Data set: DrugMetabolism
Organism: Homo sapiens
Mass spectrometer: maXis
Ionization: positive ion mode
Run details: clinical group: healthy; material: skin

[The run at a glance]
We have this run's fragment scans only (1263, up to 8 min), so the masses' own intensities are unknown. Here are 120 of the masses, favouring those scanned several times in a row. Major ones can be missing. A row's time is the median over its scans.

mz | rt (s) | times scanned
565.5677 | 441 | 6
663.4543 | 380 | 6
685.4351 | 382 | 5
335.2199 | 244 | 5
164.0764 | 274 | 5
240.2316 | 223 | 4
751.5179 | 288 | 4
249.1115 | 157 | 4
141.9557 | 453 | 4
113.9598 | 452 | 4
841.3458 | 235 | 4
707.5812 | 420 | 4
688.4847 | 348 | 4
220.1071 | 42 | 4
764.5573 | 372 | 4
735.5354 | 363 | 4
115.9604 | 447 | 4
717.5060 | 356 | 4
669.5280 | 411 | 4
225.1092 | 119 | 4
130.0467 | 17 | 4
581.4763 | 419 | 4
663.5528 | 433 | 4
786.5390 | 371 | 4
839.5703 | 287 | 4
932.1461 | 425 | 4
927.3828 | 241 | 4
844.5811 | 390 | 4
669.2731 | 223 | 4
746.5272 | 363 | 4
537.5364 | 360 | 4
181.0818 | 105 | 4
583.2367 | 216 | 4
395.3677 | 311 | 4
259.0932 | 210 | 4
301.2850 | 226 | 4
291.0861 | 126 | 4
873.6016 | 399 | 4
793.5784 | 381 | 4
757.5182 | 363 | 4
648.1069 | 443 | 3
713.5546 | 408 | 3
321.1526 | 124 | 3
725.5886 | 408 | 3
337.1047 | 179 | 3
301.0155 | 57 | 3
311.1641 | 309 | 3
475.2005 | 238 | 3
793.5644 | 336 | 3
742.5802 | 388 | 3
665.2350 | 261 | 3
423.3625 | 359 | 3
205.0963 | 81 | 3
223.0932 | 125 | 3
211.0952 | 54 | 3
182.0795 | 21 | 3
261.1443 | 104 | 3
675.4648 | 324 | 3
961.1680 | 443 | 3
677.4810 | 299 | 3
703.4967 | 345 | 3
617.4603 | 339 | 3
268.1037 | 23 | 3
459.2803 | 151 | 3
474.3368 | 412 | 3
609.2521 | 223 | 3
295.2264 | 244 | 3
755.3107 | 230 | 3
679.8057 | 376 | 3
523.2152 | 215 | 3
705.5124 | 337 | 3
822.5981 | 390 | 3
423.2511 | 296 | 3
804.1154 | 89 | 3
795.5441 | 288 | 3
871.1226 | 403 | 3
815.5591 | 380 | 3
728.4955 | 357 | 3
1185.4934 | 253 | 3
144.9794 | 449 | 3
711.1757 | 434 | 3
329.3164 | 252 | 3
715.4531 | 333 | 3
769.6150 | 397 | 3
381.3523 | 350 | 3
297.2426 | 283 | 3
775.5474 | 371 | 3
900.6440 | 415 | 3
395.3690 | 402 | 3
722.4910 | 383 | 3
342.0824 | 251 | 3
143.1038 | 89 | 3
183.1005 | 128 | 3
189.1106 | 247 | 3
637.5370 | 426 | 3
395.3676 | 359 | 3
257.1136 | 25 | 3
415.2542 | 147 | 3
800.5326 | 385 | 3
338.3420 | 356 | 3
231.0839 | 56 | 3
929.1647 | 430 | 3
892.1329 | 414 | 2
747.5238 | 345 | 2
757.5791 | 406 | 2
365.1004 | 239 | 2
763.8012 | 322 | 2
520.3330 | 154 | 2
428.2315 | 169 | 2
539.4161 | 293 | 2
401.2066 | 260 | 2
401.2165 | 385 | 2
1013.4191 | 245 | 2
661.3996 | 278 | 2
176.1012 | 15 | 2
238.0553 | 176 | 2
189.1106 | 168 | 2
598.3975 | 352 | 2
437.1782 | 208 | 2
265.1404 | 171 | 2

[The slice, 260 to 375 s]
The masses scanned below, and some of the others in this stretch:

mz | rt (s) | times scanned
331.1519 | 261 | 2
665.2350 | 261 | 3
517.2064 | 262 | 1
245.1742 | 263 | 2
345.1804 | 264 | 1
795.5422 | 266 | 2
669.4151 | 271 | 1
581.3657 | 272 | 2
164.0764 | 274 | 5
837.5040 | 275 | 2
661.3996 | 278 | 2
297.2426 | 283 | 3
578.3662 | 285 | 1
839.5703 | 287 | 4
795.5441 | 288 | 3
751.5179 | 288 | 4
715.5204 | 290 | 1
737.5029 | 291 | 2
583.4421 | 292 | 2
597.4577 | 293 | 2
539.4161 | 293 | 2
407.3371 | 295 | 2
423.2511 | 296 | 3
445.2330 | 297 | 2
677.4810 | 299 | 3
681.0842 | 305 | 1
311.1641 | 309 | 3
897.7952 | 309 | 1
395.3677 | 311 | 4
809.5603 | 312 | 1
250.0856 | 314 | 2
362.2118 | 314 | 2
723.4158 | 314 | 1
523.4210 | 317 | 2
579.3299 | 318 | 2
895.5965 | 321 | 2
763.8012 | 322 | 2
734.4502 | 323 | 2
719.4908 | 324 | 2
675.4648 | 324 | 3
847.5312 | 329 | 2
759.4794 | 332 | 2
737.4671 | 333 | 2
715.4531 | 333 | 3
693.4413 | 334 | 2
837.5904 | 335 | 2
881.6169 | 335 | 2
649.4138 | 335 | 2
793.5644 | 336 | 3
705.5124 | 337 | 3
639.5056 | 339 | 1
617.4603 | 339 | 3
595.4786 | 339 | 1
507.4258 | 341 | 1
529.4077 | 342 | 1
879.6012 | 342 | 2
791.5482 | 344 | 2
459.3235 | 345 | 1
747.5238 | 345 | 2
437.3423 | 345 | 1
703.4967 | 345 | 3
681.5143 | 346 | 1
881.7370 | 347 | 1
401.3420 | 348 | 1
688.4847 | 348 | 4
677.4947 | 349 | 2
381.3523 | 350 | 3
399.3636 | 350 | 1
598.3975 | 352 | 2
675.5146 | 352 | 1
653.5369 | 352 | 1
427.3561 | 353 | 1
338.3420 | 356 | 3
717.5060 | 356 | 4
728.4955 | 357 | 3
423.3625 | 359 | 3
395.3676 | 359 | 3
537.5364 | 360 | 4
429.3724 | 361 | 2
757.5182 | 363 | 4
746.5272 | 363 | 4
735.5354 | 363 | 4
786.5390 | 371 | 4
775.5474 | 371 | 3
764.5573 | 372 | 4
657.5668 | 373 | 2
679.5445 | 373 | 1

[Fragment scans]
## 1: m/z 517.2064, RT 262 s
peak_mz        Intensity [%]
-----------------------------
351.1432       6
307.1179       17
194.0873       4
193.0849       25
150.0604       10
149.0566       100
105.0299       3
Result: Best ion formula, uncertain: C27H33O10+. Another ion of the same compound would help confirm this. Much of the strong signal is not assigned to this ion.

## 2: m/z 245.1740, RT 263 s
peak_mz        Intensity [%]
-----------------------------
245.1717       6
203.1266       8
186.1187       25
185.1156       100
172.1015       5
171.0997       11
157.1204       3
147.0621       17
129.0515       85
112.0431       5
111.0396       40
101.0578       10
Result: Ion C13H25O4+, likely [M+H]+ of C13H24O4; structure open. Much of the strong signal is not assigned to this ion.

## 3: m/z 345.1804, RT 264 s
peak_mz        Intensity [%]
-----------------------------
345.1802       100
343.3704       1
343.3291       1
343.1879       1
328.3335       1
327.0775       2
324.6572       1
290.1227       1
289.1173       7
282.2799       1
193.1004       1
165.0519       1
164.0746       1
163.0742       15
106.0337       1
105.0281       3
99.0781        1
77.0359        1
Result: Best ion formula, uncertain: C19H25N2O4+. Estimated probability 0.57.
Fragment ions: 105.0281 C2H5N2O3+ | 163.0742 C10H11O2+ | 193.1004 C15H13+ | 289.1173 C15H17N2O4+ loss of C4H8 | 345.1802 C19H25N2O4+ precursor

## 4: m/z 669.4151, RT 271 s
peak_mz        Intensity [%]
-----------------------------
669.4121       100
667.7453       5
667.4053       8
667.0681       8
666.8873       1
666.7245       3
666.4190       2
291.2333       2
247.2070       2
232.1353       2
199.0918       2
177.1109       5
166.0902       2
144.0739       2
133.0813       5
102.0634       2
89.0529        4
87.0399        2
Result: No confident match or formula.

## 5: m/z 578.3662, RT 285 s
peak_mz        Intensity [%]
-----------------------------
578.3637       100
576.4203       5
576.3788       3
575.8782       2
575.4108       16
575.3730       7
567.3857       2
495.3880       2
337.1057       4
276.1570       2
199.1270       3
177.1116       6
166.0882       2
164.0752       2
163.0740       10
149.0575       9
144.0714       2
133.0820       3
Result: No confident match or formula.

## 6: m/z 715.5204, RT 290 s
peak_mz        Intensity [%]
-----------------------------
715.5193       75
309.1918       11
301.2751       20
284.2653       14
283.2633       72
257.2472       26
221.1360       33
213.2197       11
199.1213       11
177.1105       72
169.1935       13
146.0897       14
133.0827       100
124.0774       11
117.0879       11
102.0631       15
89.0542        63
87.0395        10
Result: Ion C36H75O13+, likely [M+H]+ of C36H74O13; structure open. Estimated probability 0.92. Likely class: Organooxygen compounds.
Fragment ions: 169.1935 C12H25+ | 177.1105 C8H17O4+ | 213.2197 C14H29O+ | 221.1360 C10H21O5+ | 257.2472 C16H33O2+ | 283.2633 C18H35O2+ | 301.2751 C18H37O3+ | 309.1918 C14H29O7+ | 715.5193 C36H75O13+ precursor

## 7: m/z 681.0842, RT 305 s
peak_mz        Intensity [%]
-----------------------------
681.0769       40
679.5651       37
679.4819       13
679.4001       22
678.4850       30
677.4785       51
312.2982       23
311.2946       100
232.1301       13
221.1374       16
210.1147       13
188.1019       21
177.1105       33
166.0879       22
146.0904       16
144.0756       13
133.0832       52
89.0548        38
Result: By mass alone: 146.0904 C5H12N3O2+.

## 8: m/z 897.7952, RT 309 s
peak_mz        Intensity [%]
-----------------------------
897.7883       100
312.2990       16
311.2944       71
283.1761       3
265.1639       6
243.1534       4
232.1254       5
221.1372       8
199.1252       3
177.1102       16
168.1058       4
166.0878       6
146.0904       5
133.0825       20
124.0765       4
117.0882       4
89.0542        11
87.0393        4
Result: By mass alone: 146.0904 C5H12N3O2+, 124.0765 C7H10NO+.

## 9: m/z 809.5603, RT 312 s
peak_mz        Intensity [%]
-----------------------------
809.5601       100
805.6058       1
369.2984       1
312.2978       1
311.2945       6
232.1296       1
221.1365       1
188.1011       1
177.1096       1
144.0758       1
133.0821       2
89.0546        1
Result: Best ion formula, uncertain: C42H81O14+. Estimated probability 0.66.
Fragment ions: 177.1096 C8H17O4+ | 221.1365 C10H21O5+ | 311.2945 C20H39O2+ | 369.2984 C22H41O4+ | 809.5601 C42H81O14+ precursor
Ranked candidates for C42H80O14 [M+H]+: CCCCCCCCCCCCCCCCCC(=O)OCCOCCOCCOCCOCCOCCOCCOCCOCCOC(=O)CCCCC(=O)O 43% | none of these 57%

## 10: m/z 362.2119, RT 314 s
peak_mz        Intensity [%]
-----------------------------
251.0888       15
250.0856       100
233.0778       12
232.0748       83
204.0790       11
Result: C24H27NO2, seen as [M+H]+. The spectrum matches Octocrylene, c1ccccc1C(=C(C#N)C(=O)OCC(CC)CCCC)c1ccccc1 (MSI level 2).
Fragment ions: 204.0790 C15H10N+ (*C(C#N)=C(c1ccccc1)c1ccccc1) | 232.0748 C16H10NO+ (*C(=O)C(C#N)=C(c1ccccc1)c1ccccc1) | 250.0856 C16H12NO2+ (*OC(=O)C(C#N)=C(c1ccccc1)c1ccccc1)

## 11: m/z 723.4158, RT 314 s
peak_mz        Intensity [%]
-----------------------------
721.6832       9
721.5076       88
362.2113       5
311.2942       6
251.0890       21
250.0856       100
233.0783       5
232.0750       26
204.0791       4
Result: Comes out with scan 10, and the two masses fit one molecule, C24H27NO2, as [M+H]+ there and [2M+H]+ here. So this ion is probably C48H55N2O4+.
Fragment ions: 232.0750 C16H10NO+ | 250.0856 C16H12NO2+ | 311.2942 C20H39O2+ | 362.2113 C24H28NO2+

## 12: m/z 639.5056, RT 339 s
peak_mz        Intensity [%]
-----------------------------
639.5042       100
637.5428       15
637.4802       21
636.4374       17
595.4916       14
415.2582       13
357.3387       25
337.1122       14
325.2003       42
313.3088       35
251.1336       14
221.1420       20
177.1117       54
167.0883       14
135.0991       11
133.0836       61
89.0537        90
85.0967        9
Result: Ion C34H71O10+, likely [M+H]+ of C34H70O10; structure open.

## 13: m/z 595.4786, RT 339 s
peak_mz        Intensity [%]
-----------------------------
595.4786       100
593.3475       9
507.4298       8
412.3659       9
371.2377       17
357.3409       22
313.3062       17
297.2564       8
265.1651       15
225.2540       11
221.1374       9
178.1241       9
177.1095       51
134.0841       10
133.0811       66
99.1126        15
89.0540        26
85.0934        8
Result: Ion C32H67O9+, likely [M+H]+ of C32H66O9; structure open.

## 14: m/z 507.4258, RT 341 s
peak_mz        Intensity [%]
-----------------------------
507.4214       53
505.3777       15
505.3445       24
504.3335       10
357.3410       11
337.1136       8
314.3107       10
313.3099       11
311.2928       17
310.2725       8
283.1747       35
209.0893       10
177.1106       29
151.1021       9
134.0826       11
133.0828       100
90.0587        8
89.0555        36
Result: Best ion formula, uncertain: C28H59O7+. Much of the strong signal is not assigned to this ion.

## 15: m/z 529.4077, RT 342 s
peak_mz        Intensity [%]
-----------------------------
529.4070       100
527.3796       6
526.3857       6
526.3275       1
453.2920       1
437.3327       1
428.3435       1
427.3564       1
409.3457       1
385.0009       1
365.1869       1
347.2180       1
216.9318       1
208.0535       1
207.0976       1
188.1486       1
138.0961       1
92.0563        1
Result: The ion is C28H58NaO7+. Another ion of the same compound would help confirm this.

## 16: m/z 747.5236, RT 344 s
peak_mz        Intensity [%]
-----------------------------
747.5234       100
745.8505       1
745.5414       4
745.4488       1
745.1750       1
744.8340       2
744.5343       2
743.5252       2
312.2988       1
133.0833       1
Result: Best ion formula, uncertain: C42H77NaO7P+. Another ion of the same compound would help confirm this.

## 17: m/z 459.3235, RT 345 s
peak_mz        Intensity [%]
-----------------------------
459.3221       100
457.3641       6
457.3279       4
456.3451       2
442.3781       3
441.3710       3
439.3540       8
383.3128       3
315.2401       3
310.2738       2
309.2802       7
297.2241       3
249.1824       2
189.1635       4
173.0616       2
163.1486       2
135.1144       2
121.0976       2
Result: Best ion formula, uncertain: C30H44NaO2+. Another ion of the same compound would help confirm this.

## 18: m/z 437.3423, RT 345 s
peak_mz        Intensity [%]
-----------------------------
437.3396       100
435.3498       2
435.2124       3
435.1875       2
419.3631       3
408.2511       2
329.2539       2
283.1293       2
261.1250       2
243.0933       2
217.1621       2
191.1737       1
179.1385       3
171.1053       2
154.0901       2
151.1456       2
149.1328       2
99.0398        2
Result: Best ion formula, uncertain: C30H45O2+. A better scan would help confirm this.

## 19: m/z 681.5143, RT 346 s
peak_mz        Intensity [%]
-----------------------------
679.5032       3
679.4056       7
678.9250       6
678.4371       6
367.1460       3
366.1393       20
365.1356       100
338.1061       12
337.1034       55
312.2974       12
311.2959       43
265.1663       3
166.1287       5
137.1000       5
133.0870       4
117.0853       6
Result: Best ion formula, uncertain: C36H73O11+.

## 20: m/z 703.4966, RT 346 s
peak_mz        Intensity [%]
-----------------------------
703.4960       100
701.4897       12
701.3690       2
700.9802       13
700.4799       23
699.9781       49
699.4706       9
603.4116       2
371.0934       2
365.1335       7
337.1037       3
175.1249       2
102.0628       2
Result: The ion is C36H72NaO11+. Another ion of the same compound would help confirm this.

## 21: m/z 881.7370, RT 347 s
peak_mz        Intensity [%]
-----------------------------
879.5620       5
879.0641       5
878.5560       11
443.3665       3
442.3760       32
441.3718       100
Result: Best ion formula, uncertain: C60H97O4+. Estimated probability 0.79. Likely class: Prenol lipids.
Fragment ions: 441.3718 C30H49O2+

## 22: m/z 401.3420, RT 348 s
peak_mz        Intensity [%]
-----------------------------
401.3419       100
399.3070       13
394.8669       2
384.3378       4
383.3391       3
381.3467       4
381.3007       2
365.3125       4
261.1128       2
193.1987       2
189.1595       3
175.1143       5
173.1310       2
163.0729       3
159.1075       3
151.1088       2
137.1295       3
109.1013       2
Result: Best ion formula, uncertain: C27H45O2+.

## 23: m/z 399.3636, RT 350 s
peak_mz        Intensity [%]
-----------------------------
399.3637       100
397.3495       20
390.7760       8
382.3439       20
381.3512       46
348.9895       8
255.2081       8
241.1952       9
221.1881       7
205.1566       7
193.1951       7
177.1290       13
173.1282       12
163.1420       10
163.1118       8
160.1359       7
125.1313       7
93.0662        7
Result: Best ion formula, uncertain: C28H47O+.

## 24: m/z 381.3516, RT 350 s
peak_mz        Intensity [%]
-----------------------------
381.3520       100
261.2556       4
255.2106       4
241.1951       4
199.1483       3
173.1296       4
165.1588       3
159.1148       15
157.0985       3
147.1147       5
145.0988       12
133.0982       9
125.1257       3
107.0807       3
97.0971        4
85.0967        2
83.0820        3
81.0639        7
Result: Best ion formula, uncertain: C28H45+.

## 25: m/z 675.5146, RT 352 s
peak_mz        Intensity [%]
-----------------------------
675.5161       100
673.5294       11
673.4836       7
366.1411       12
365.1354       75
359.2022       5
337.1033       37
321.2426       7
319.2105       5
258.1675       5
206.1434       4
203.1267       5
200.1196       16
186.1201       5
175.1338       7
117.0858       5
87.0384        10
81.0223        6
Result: The ion is C39H72NaO7+. Another ion of the same compound would help confirm this.

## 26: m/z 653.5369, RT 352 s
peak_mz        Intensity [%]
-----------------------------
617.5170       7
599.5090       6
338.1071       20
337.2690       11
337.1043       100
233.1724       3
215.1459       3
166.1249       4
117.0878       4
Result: The ion is C39H73O7+. A better scan would help confirm this.

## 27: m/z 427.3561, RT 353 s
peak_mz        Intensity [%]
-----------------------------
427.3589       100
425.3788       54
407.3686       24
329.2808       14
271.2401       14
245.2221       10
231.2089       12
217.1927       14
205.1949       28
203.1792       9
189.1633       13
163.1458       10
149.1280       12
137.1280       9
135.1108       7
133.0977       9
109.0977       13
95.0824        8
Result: Ion C29H47O2+, likely [M+H]+ of C29H46O2; structure open.

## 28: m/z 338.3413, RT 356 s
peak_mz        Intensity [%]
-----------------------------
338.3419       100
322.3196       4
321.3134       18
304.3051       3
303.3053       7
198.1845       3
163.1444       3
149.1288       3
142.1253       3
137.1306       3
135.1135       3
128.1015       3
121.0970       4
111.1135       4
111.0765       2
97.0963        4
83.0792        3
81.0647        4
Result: The ion is C22H44NO+. A better scan would help confirm this.

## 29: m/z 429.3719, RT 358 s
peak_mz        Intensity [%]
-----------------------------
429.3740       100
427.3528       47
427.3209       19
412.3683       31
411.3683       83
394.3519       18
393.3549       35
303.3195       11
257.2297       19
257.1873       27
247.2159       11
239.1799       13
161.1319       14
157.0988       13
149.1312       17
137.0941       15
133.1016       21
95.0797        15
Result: Best ion formula, uncertain: C29H49O2+.

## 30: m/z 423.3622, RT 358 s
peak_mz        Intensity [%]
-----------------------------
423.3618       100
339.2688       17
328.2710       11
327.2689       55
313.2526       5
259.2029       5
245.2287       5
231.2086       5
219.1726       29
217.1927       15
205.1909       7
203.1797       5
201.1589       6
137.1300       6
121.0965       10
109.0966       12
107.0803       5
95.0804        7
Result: Ion C30H47O+, likely [M+H]+ of C30H46O; structure open. Estimated probability 0.83.
Fragment ions: 203.1797 C15H23+ | 217.1927 C16H25+ | 219.1726 C15H23O+ | 231.2086 C17H27+ | 259.2029 C18H27O+ | 313.2526 C22H33O+ | 327.2689 C23H35O+ loss of C7H12 | 339.2688 C24H35O+ loss of C6H12 | 423.3618 C30H47O+ precursor

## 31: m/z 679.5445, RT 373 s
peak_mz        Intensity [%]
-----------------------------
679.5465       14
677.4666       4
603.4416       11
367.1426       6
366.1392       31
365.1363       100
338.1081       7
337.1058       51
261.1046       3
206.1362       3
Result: Best ion formula, uncertain: C39H76NaO7+. Another ion of the same compound would help confirm this.

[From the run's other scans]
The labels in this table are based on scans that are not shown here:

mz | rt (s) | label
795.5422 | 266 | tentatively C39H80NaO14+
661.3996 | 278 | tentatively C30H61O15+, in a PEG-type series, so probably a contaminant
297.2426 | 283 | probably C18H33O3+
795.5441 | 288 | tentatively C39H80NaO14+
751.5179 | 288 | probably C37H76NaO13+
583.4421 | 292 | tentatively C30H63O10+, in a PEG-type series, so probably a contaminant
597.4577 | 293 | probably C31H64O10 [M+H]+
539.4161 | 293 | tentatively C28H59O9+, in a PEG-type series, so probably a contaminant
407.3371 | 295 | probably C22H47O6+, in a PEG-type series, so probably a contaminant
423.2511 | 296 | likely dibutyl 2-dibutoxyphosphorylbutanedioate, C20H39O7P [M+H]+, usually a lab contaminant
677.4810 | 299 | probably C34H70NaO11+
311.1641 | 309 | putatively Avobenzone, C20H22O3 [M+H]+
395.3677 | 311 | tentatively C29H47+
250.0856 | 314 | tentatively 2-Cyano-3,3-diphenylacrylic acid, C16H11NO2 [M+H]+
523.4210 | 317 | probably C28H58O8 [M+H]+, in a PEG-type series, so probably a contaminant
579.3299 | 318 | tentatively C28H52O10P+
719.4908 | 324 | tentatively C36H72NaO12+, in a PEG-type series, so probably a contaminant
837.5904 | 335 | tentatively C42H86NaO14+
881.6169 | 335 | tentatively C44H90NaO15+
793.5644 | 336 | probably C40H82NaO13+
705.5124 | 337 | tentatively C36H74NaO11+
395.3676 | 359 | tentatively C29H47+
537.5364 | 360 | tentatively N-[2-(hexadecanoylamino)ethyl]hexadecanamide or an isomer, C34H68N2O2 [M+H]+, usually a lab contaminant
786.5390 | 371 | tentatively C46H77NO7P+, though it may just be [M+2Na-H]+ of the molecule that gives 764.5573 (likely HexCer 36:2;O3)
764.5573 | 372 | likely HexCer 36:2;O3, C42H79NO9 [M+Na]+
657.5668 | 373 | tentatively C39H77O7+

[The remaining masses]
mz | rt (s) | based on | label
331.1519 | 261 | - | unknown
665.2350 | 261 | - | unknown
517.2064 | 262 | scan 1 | tentatively C27H33O10+ (the spectrum may be mixed)
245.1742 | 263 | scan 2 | probably C13H24O4 [M+H]+ (the spectrum may be mixed)
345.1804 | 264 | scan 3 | tentatively C19H25N2O4+
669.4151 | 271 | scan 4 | unknown
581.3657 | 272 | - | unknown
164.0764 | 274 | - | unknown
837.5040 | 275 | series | probably an ethoxylated polymer, in a series with steps of C2H4O
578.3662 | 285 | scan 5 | unknown
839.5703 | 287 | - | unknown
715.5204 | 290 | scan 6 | probably C36H74O13 [M+H]+, in a PEG-type series, so probably a contaminant
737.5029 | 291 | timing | probably [M+Na]+ of the molecule that gives 715.5204 (C36H74O13), in a PEG-type series, so probably a contaminant
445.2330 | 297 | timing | probably [M+Na]+ of the molecule that gives 423.2511 (likely dibutyl 2-dibutoxyphosphorylbutanedioate), usually a lab contaminant
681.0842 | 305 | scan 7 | unknown
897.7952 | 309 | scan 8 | unknown
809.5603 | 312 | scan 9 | tentatively C42H81O14+
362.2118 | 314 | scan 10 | putatively Octocrylene, C24H27NO2 [M+H]+, usually a lab contaminant
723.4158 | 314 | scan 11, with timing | probably [2M+H]+ of the molecule that gives 362.2118 (putatively Octocrylene), usually a lab contaminant
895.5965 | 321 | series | probably an ethoxylated polymer, in a series with steps of C2H4O
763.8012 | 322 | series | probably an ethoxylated polymer, in a series with steps of C2H4O
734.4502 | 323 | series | probably an ethoxylated polymer, in a series with steps of C2H4O
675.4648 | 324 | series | probably an ethoxylated polymer, in a series with steps of C2H4O
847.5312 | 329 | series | probably an ethoxylated polymer, in a series with steps of C2H4O
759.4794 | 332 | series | probably an ethoxylated polymer, in a series with steps of C2H4O
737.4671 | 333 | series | probably an ethoxylated polymer, in a series with steps of C2H4O
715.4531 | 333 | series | probably an ethoxylated polymer, in a series with steps of C2H4O
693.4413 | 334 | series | probably an ethoxylated polymer, in a series with steps of C2H4O
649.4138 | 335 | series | probably an ethoxylated polymer, in a series with steps of C2H4O
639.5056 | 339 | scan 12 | probably C34H70O10 [M+H]+, in a PEG-type series, so probably a contaminant
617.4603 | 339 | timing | probably [M+Na]+ of the molecule that gives 595.4786 (C32H66O9), in a PEG-type series, so probably a contaminant
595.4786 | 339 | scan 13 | probably C32H66O9 [M+H]+, in a PEG-type series, so probably a contaminant
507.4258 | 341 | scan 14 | tentatively C28H59O7+ (the spectrum may be mixed), in a PEG-type series, so probably a contaminant
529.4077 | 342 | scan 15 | probably C28H58NaO7+
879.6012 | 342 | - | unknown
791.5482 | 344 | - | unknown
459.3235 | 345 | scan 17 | tentatively C30H44NaO2+
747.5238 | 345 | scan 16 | tentatively C42H77NaO7P+
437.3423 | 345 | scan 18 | tentatively C30H45O2+
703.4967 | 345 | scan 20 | probably C36H72NaO11+
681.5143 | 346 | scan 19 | tentatively C36H73O11+
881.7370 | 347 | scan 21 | tentatively C60H97O4+
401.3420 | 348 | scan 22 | tentatively C27H45O2+
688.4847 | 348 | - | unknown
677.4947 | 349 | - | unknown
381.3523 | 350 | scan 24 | tentatively C28H45+
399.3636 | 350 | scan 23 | tentatively C28H47O+
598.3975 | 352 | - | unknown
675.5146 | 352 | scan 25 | probably C39H72NaO7+
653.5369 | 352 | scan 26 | probably C39H73O7+
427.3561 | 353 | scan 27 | probably C29H46O2 [M+H]+
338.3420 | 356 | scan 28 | probably C22H44NO+
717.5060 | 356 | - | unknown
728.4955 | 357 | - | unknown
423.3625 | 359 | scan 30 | probably C30H46O [M+H]+
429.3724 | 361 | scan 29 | tentatively C29H49O2+
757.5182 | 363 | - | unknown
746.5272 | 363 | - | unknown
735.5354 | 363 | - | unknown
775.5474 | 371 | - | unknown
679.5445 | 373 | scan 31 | tentatively C39H76NaO7+

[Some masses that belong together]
- At 290 s, 2 masses probably come from one molecule, C36H74O13, in a PEG-type series, so probably a contaminant: 715.5204 [M+H]+ and 737.5029 [M+Na]+.
- At 296 s, 2 masses probably come from one molecule, likely dibutyl 2-dibutoxyphosphorylbutanedioate (C20H39O7P), usually a lab contaminant: 423.2511 [M+H]+ and 445.2330 [M+Na]+.
- At 314 s, 2 masses probably come from one molecule, putatively Octocrylene (C24H27NO2), usually a lab contaminant: 362.2118 [M+H]+ and 723.4158 [2M+H]+.
- At 339 s, 2 masses probably come from one molecule, C32H66O9, in a PEG-type series, so probably a contaminant: 595.4786 [M+H]+ and 617.4603 [M+Na]+.